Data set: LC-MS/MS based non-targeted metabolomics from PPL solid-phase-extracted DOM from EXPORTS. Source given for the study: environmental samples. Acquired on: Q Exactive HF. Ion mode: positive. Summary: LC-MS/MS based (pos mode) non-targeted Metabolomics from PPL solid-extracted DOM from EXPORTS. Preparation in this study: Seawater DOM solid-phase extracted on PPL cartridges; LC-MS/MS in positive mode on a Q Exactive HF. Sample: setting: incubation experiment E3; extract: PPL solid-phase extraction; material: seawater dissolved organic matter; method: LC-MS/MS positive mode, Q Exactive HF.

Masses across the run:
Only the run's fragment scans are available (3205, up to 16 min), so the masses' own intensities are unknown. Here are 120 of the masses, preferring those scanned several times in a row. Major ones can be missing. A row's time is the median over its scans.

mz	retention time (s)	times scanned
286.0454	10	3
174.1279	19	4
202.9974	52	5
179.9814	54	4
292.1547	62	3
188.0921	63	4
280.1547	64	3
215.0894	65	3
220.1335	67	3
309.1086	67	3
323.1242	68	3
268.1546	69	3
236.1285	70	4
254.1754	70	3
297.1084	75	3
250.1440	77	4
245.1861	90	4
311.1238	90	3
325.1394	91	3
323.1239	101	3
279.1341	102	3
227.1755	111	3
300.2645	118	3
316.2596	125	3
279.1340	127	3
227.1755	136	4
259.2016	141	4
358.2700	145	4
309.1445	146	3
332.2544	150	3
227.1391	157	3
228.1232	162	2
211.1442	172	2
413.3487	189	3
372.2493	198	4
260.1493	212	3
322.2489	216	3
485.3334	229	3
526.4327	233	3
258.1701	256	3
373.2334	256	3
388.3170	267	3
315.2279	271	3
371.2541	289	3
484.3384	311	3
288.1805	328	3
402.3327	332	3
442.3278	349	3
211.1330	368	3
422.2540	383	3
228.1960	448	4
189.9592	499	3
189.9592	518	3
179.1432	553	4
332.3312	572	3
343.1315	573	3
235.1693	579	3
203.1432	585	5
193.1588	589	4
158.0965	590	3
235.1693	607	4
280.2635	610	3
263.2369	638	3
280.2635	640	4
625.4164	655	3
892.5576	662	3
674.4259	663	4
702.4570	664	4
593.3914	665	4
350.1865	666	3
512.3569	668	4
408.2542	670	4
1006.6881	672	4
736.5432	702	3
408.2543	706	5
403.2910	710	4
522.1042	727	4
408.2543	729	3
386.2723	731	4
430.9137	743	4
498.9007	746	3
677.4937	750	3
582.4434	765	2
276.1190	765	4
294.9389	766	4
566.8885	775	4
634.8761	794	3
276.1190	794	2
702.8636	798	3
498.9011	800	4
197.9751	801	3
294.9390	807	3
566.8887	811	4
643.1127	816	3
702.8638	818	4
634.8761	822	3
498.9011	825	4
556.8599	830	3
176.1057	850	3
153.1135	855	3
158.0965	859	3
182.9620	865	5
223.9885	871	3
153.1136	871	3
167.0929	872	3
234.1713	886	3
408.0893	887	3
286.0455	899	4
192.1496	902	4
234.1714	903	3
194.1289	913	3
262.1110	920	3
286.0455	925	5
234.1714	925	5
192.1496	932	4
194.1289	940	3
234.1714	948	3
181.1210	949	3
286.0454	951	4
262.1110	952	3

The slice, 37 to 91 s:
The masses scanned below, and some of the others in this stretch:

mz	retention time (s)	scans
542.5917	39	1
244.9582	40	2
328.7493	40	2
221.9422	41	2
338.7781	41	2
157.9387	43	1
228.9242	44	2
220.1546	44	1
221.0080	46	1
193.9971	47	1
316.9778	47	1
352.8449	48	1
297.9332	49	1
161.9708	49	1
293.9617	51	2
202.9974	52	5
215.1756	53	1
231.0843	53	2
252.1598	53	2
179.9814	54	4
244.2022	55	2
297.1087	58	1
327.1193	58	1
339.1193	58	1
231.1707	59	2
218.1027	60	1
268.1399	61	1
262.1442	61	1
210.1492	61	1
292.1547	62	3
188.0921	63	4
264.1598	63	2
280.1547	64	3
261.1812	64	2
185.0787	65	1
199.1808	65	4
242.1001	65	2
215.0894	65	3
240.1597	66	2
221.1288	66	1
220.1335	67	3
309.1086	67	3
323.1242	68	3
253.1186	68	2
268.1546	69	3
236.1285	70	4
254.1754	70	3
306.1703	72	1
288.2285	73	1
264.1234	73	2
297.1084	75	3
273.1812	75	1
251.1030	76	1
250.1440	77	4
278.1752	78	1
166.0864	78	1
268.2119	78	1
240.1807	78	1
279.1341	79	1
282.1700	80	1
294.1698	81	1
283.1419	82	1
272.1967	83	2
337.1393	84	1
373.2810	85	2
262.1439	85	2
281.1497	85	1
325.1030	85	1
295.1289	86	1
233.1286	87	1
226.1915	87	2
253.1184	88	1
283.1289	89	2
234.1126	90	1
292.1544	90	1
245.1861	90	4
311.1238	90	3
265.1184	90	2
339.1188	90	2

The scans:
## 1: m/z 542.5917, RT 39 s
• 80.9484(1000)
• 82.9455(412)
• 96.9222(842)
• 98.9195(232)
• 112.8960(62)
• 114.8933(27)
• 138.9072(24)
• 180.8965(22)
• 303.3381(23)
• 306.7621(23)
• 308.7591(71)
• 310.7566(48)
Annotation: Reads as inorganic or metal-containing ion.

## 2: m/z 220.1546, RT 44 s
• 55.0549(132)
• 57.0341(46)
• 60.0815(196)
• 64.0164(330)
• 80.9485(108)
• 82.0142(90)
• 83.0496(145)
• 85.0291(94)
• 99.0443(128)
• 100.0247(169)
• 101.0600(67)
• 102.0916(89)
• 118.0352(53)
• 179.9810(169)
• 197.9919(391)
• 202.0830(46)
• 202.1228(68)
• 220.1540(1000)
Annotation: Composition C10H22NO4+; not identified further.
Possible structures for C10H22NO4 [M]+ (probability):
COC1OC(C)C(O)C([N+](C)(C)C)C1O, p=28%
COC1OC(C)C(O)C(O)C1[N+](C)(C)C (in silico), p=4%
other, p=68%
Assigned peaks:
220.1540 C10H22NO4+ (precursor)
102.0916 C5H12NO+
101.0600 C5H9O2+
99.0443 C5H7O2+
85.0291 C4H5O2+
83.0496 C5H7O+
60.0815 C3H10N+
57.0341 C3H5O+
55.0549 C4H7+

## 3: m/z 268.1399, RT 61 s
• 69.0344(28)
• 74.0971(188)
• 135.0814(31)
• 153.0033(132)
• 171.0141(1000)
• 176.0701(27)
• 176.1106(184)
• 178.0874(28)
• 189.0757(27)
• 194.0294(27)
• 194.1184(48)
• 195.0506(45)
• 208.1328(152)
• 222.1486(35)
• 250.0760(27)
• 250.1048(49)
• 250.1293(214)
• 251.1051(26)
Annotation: Mass differences fit H2O to 250.1293. Low-mass fragments fit 74.0971 C4H12N+. Formula: undetermined. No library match.

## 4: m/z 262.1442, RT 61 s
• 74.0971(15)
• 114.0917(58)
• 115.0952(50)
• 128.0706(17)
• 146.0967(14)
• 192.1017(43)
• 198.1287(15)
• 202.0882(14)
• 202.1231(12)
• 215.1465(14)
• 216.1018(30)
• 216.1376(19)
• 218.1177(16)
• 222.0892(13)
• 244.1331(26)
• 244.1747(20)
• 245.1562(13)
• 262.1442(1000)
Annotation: Likely formula C15H19NO3 ([M+H]+, ion C15H20NO3+).
Assigned peaks:
262.1442 C15H20NO3+ (precursor)
244.1331 C15H18NO2+
218.1177 C13H16NO2+
216.1018 C13H14NO2+
202.1231 C13H16NO+
198.1287 C14H16N+
192.1017 C11H14NO2+
146.0967 C10H12N+
128.0706 C6H10NO2+
114.0917 C6H12NO+
74.0971 C4H12N+

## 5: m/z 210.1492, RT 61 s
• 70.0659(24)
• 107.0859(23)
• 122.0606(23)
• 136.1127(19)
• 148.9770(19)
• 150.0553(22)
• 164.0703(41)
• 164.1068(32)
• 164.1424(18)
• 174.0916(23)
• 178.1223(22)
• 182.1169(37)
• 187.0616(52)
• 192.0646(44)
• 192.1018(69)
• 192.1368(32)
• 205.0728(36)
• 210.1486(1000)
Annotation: Composition C12H20NO2+; not identified further. A better scan would help confirm this.

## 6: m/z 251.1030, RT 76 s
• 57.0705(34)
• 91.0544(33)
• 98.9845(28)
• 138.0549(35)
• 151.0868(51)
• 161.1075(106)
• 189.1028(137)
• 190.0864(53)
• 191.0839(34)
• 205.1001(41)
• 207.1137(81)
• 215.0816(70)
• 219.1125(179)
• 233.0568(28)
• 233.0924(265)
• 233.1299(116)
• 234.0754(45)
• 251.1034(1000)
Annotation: Composition C12H15N2O4+; not identified further.
Assigned peaks:
251.1034 C12H15N2O4+ (precursor)
233.0924 C12H13N2O3+
215.0816 C12H11N2O2+
207.1137 C11H15N2O2+
190.0864 C11H12NO2+
189.1028 C11H13N2O+
161.1075 C10H13N2+
151.0868 C8H11N2O+
138.0549 C7H8NO2+
91.0544 C7H7+
57.0705 C4H9+

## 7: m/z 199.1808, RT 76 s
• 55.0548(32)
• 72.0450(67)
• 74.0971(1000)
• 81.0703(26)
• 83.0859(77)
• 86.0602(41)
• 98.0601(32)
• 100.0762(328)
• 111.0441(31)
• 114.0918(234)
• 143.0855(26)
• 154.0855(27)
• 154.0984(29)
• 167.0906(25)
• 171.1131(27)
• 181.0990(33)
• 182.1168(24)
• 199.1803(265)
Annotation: Likely formula C11H22N2O ([M+H]+, ion C11H23N2O+).
Possible structures for C11H22N2O [M+H]+ (probability):
3-cyclohexyl-1,1-diethylurea, CCN(CC)C(=O)NC1CCCCC1, p=20%
other, p=80%
Assigned peaks:
199.1803 C11H23N2O+ (precursor)
114.0918 C6H12NO+
100.0762 C5H10NO+
86.0602 C4H8NO+
83.0859 C6H11+
74.0971 C4H12N+
72.0450 C3H6NO+

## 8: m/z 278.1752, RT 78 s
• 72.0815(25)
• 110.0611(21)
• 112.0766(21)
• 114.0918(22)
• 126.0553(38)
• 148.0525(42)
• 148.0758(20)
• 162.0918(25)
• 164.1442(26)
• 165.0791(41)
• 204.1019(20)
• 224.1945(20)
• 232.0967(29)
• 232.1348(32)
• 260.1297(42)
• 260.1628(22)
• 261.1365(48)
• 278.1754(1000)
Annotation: Composition C16H24NO3+; not identified further.
Possible structures for C16H23NO3 [M+H]+ (probability):
5-oxo-5-(4-pentylanilino)pentanoic acid, CCCCCc1ccc(NC(=O)CCCC(=O)O)cc1, p=5%
CC(C)=CCCC(C)CNc1c(O)cccc1C(=O)O, p=3%
CC(C)=CCCC(C)CNc1cc(C(=O)O)ccc1O, p=3%
CC1CC2CC(=O)C(O)=C3CCN4CCCC2(O)C34C1, p=3%
other, p=86%
Assigned peaks:
278.1754 C16H24NO3+ (precursor)
232.1348 C14H18NO2+
204.1019 C12H14NO2+
165.0791 C9H11NO2+•
164.1442 C11H18N+
162.0918 C10H12NO+
148.0758 C9H10NO+
148.0525 C9H8O2+•
126.0553 C6H8NO2+
114.0918 C6H12NO+
112.0766 C6H10NO+
110.0611 C6H8NO+
72.0815 C4H10N+

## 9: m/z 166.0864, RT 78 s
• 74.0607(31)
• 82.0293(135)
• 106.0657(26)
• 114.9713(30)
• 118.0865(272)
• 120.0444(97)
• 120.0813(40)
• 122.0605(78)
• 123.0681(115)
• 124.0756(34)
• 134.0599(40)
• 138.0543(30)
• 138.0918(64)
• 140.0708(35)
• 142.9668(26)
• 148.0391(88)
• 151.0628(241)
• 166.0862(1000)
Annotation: Composition C9H12NO2+; not identified further.
Assigned peaks:
166.0862 C9H12NO2+ (precursor)
151.0628 C8H9NO2+•
140.0708 C7H10NO2+
138.0918 C8H12NO+
134.0599 C8H8NO+
124.0756 C7H10NO+
123.0681 C7H9NO+•
122.0605 C7H8NO+
120.0813 C8H10N+
120.0444 C7H6NO+
106.0657 C7H8N+
82.0293 C4H4NO+
74.0607 C3H8NO+

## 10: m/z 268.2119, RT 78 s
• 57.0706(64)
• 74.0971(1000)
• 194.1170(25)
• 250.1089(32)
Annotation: Tentative composition C12H30NO5+.
Assigned peaks:
57.0706 C4H9+

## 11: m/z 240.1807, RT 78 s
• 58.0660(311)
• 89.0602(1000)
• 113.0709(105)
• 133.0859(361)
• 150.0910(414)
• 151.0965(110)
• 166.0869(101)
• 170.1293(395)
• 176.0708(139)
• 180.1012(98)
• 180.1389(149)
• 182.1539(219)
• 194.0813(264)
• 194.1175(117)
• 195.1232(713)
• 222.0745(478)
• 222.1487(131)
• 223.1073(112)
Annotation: Tentative composition C10H26NO5+.

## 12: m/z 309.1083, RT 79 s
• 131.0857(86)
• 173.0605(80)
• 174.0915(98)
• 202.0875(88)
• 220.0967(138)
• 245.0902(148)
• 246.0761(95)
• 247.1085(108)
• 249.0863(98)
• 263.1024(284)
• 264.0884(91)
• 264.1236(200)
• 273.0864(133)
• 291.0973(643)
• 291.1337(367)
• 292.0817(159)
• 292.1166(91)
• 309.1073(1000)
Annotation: Mass differences fit NH3 to 292.0817, CH3NO to 264.0884. Low-mass fragments fit 174.0915 C11H12NO+, 131.0857 C10H11+. Formula: undetermined. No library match.

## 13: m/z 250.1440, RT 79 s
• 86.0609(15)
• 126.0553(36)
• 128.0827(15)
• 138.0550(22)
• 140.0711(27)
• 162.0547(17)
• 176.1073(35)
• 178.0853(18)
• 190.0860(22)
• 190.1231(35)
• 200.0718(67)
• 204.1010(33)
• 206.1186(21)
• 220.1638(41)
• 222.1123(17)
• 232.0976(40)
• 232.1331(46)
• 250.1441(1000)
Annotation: Composition C14H20NO3+; not identified further.
Assigned peaks:
250.1441 C14H20NO3+ (precursor)
232.1331 C14H18NO2+
222.1123 C12H16NO3+
206.1186 C12H16NO2+
190.1231 C12H16NO+
190.0860 C11H12NO2+
176.1073 C11H14NO+
162.0547 C9H8NO2+
140.0711 C7H10NO2+
138.0550 C7H8NO2+
126.0553 C6H8NO2+
86.0609 C4H8NO+

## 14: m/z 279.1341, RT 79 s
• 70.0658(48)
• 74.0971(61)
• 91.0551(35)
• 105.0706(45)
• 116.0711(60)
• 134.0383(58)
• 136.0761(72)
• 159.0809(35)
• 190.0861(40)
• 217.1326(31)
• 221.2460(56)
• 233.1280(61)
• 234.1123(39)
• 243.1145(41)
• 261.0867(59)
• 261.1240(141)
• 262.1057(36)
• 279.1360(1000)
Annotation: Likely formula C14H18N2O4 ([M+H]+, ion C14H19N2O4+).
Possible structures for C14H18N2O4 [M+H]+ (probability):
tyrosyl-proline, NC(Cc1ccc(O)cc1)C(=O)N1CCCC1C(=O)O, p=10%
other, p=90%
Assigned peaks:
279.1360 C14H19N2O4+ (precursor)
261.1240 C14H17N2O3+
243.1145 C14H15N2O2+
234.1123 C13H16NO3+
190.0861 C11H12NO2+
159.0809 C11H11O+
136.0761 C8H10NO+
116.0711 C5H10NO2+
105.0706 C8H9+
91.0551 C7H7+
74.0971 C4H12N+
70.0658 C4H8N+

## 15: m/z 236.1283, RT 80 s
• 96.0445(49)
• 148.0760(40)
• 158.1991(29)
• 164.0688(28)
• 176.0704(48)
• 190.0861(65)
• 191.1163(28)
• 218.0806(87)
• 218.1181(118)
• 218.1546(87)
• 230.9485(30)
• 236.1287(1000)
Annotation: Composition C13H18NO3+; not identified further.
Assigned peaks:
236.1287 C13H18NO3+ (precursor)
218.1181 C13H16NO2+
190.0861 C11H12NO2+
176.0704 C10H10NO2+
148.0760 C9H10NO+
96.0445 C5H6NO+

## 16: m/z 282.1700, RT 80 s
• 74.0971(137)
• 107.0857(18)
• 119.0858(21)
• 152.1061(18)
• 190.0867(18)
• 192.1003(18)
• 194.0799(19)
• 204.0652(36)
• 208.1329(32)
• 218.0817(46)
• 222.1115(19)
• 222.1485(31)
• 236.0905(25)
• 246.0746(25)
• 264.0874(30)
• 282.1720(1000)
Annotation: Composition C15H24NO4+; not identified further. A better scan would help confirm this.

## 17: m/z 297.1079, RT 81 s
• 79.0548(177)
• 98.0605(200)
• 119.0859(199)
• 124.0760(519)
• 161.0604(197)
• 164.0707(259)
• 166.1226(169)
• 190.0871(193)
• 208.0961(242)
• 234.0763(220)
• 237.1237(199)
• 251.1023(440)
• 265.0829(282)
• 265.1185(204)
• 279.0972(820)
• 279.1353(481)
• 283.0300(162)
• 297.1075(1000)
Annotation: Likely formula C13H16N2O6 ([M+H]+, ion C13H17N2O6+).
Assigned peaks:
297.1075 C13H17N2O6+ (precursor)
265.0829 C12H13N2O5+
234.0763 C12H12NO4+
190.0871 C11H12NO2+
166.1226 C10H16NO+
164.0707 C9H10NO2+
161.0604 C10H9O2+
124.0760 C7H10NO+
119.0859 C9H11+
98.0605 C5H8NO+
79.0548 C6H7+

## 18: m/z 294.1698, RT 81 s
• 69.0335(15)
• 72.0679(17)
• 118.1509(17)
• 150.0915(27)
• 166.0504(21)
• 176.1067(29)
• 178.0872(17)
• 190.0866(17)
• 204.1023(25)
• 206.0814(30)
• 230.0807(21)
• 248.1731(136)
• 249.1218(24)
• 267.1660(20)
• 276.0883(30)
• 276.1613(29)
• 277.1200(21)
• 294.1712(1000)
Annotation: Tentative composition C16H24NO4+.

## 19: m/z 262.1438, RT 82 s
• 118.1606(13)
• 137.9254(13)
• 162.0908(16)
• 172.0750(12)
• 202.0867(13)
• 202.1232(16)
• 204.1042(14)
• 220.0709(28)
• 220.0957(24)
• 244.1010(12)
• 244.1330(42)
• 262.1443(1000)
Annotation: Composition C15H20NO3+; not identified further.

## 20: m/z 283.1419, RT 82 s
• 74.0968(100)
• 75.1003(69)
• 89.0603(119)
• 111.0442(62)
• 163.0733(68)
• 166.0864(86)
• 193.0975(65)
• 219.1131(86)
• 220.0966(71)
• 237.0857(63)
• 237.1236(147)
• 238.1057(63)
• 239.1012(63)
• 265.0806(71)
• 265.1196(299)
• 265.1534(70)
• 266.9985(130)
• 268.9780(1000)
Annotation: Composition C12H24KN2O3+; not identified further. This ion alone may not settle the call.

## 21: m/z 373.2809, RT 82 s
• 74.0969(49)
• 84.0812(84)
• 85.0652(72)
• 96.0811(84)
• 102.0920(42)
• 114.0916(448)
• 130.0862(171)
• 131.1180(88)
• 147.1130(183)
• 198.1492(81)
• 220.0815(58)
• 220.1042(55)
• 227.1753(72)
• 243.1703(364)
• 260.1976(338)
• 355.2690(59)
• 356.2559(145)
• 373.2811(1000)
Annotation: Likely formula C18H36N4O4 ([M+H]+, ion C18H37N4O4+). Likely class: Carboxylic acids and derivatives.
Assigned peaks:
373.2811 C18H37N4O4+ (precursor)
356.2559 C18H34N3O4+
260.1976 C12H26N3O3+
243.1703 C12H23N2O3+
227.1753 C12H23N2O2+
198.1492 C11H20NO2+
147.1130 C6H15N2O2+
131.1180 C6H15N2O+
130.0862 C6H12NO2+
114.0916 C6H12NO+
102.0920 C5H12NO+
96.0811 C6H10N+
85.0652 C5H9O+
84.0812 C5H10N+
74.0969 C4H12N+

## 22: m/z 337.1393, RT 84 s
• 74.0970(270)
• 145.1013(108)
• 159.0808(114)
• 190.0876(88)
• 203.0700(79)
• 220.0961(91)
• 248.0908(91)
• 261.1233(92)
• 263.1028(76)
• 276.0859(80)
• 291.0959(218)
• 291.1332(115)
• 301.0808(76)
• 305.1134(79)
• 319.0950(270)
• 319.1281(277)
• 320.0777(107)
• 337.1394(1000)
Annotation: Tentative composition C16H21N2O6+. A better scan would help confirm this.

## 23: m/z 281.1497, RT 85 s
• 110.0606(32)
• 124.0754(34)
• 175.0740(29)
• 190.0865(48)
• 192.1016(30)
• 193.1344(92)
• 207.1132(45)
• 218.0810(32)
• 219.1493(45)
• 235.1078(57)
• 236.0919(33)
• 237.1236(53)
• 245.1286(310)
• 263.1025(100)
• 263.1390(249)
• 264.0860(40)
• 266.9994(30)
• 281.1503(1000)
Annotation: Composition C14H21N2O4+; not identified further. A better scan would help confirm this.
Assigned peaks:
281.1503 C14H21N2O4+ (precursor)
263.1390 C14H19N2O3+
245.1286 C14H17N2O2+
237.1236 C12H17N2O3+
236.0919 C12H14NO4+
235.1078 C12H15N2O3+
219.1493 C13H19N2O+
218.0810 C12H12NO3+
207.1132 C11H15N2O2+
193.1344 C11H17N2O+
192.1016 C11H14NO2+
190.0865 C11H12NO2+
124.0754 C7H10NO+
110.0606 C6H8NO+

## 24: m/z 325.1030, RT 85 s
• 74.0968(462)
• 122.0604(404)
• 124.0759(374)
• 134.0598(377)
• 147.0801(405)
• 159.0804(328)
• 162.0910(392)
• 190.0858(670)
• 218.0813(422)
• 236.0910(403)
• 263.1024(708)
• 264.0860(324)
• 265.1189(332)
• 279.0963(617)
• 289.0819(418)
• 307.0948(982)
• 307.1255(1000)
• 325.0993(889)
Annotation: Tentative composition C14H17N2O7+. A better scan would help confirm this.

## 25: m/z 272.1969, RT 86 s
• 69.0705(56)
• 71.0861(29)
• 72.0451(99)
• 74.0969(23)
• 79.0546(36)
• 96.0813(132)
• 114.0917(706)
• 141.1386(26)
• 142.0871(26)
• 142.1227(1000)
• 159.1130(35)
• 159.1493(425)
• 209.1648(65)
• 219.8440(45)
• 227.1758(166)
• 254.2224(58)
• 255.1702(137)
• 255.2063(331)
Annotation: Composition C13H26N3O3+; not identified further.
Assigned peaks:
255.1702 C13H23N2O3+
227.1758 C12H23N2O2+
209.1648 C12H21N2O+
159.1493 C8H19N2O+
142.1227 C8H16NO+
114.0917 C6H12NO+
96.0813 C6H10N+
72.0451 C3H6NO+
69.0705 C5H9+

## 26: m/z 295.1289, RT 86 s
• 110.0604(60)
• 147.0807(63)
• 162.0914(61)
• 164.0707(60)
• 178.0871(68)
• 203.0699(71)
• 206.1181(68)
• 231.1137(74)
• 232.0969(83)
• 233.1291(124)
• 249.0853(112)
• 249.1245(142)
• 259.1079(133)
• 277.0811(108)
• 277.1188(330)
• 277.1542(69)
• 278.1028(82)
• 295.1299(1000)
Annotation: Composition C14H19N2O5+; not identified further.
Assigned peaks:
295.1299 C14H19N2O5+ (precursor)
278.1028 C14H16NO5+
277.1188 C14H17N2O4+
259.1079 C14H15N2O3+
249.1245 C13H17N2O3+
233.1291 C13H17N2O2+
232.0969 C13H14NO3+
231.1137 C13H15N2O2+
206.1181 C12H16NO2+
178.0871 C10H12NO2+
164.0707 C9H10NO2+
162.0914 C10H12NO+
147.0807 C10H11O+
110.0604 C6H8NO+

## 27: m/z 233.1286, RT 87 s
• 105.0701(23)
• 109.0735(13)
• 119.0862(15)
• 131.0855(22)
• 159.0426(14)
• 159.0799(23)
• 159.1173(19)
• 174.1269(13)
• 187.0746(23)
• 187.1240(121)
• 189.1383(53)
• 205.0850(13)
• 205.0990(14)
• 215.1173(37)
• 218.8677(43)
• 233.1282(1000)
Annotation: Composition C13H17N2O2+; not identified further. A better scan would help confirm this.

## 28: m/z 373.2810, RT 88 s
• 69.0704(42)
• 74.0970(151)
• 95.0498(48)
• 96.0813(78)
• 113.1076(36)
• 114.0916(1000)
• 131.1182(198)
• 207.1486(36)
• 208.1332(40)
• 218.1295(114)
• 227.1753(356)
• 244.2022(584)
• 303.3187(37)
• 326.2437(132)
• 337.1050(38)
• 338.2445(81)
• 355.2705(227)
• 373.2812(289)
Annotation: Likely formula C18H36N4O4 ([M+H]+, ion C18H37N4O4+).
Assigned peaks:
373.2812 C18H37N4O4+ (precursor)
355.2705 C18H35N4O3+
338.2445 C18H32N3O3+
244.2022 C12H26N3O2+
227.1753 C12H23N2O2+
131.1182 C6H15N2O+
114.0916 C6H12NO+
96.0813 C6H10N+
95.0498 C6H7O+
74.0970 C4H12N+
69.0704 C5H9+

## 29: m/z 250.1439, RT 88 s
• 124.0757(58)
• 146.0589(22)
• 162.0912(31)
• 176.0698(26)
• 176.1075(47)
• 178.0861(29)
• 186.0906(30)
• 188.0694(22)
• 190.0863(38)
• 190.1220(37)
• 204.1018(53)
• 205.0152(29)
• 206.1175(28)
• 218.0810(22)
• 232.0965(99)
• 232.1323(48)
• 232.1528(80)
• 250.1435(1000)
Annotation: Composition C14H20NO3+; not identified further.

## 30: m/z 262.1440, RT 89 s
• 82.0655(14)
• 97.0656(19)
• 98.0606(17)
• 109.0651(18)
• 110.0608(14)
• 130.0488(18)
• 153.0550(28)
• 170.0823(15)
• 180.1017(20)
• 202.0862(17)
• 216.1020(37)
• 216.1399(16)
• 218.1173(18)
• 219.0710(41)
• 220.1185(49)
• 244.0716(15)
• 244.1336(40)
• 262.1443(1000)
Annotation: Composition C15H20NO3+; not identified further.
Possible structures for C15H19NO3 [M+H]+ (probability):
2-(hex-2-enoylamino)-3-phenylpropanoic acid, CCCC=CC(=O)NC(Cc1ccccc1)C(=O)O (in silico), p=19%
other, p=81%
Assigned peaks:
262.1443 C15H20NO3+ (precursor)
244.1336 C15H18NO2+
216.1399 C14H18NO+
216.1020 C13H14NO2+
202.0862 C12H12NO2+
180.1017 C10H14NO2+
170.0823 C8H12NO3+
153.0550 C8H9O3+
110.0608 C6H8NO+
109.0651 C7H9O+
98.0606 C5H8NO+
97.0656 C6H9O+
82.0655 C5H8N+

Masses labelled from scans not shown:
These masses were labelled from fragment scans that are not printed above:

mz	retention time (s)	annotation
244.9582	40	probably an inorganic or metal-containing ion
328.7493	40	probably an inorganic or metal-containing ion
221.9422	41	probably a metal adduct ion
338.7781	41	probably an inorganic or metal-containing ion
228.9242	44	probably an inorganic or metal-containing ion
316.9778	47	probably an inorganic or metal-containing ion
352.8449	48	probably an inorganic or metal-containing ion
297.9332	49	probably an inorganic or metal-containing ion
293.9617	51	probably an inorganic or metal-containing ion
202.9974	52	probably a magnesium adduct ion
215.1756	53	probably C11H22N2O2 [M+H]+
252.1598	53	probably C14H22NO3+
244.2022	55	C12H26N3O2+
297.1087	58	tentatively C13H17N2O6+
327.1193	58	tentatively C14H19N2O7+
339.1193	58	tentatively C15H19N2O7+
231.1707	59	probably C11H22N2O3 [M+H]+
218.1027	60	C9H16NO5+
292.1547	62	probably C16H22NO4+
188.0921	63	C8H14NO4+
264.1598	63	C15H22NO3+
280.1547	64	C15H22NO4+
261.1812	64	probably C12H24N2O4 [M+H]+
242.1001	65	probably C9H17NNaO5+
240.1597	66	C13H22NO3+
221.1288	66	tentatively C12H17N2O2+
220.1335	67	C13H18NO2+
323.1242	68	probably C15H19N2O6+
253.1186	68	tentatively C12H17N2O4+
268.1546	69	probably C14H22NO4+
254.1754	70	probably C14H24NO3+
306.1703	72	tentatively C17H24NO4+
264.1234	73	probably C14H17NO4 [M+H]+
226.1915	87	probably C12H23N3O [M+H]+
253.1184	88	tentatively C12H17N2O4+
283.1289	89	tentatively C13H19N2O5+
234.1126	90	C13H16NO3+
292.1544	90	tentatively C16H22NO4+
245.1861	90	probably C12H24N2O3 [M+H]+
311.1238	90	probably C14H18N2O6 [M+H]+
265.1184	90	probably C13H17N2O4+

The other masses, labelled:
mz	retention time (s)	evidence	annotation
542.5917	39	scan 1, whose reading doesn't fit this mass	unknown
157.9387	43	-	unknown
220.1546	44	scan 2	C10H22NO4+
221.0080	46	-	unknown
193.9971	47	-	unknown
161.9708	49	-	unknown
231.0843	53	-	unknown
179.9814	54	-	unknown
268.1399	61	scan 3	unknown
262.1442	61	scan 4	probably C15H19NO3 [M+H]+
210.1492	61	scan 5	probably C12H20NO2+
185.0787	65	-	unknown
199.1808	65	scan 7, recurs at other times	probably C11H22N2O [M+H]+ (perhaps background, or a peak's tail)
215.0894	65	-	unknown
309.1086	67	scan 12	unknown
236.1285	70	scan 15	C13H18NO3+
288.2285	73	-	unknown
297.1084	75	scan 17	probably C13H16N2O6 [M+H]+
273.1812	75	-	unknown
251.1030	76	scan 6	C12H15N2O4+
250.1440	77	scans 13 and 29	C14H20NO3+
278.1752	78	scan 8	C16H24NO3+
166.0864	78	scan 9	C9H12NO2+
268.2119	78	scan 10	tentatively C12H30NO5+
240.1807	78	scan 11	tentatively C10H26NO5+
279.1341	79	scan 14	probably C14H18N2O4 [M+H]+
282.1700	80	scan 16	probably C15H24NO4+
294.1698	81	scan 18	tentatively C16H24NO4+
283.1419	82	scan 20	probably C12H24KN2O3+
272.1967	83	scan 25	C13H26N3O3+
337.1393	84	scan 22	tentatively C16H21N2O6+
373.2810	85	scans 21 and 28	probably C18H36N4O4 [M+H]+
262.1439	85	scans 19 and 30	probably C15H20NO3+
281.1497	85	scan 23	probably C14H21N2O4+
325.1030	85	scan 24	tentatively C14H17N2O7+
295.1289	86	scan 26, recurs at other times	C14H19N2O5+ (perhaps background, or a peak's tail)
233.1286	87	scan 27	probably C13H17N2O2+
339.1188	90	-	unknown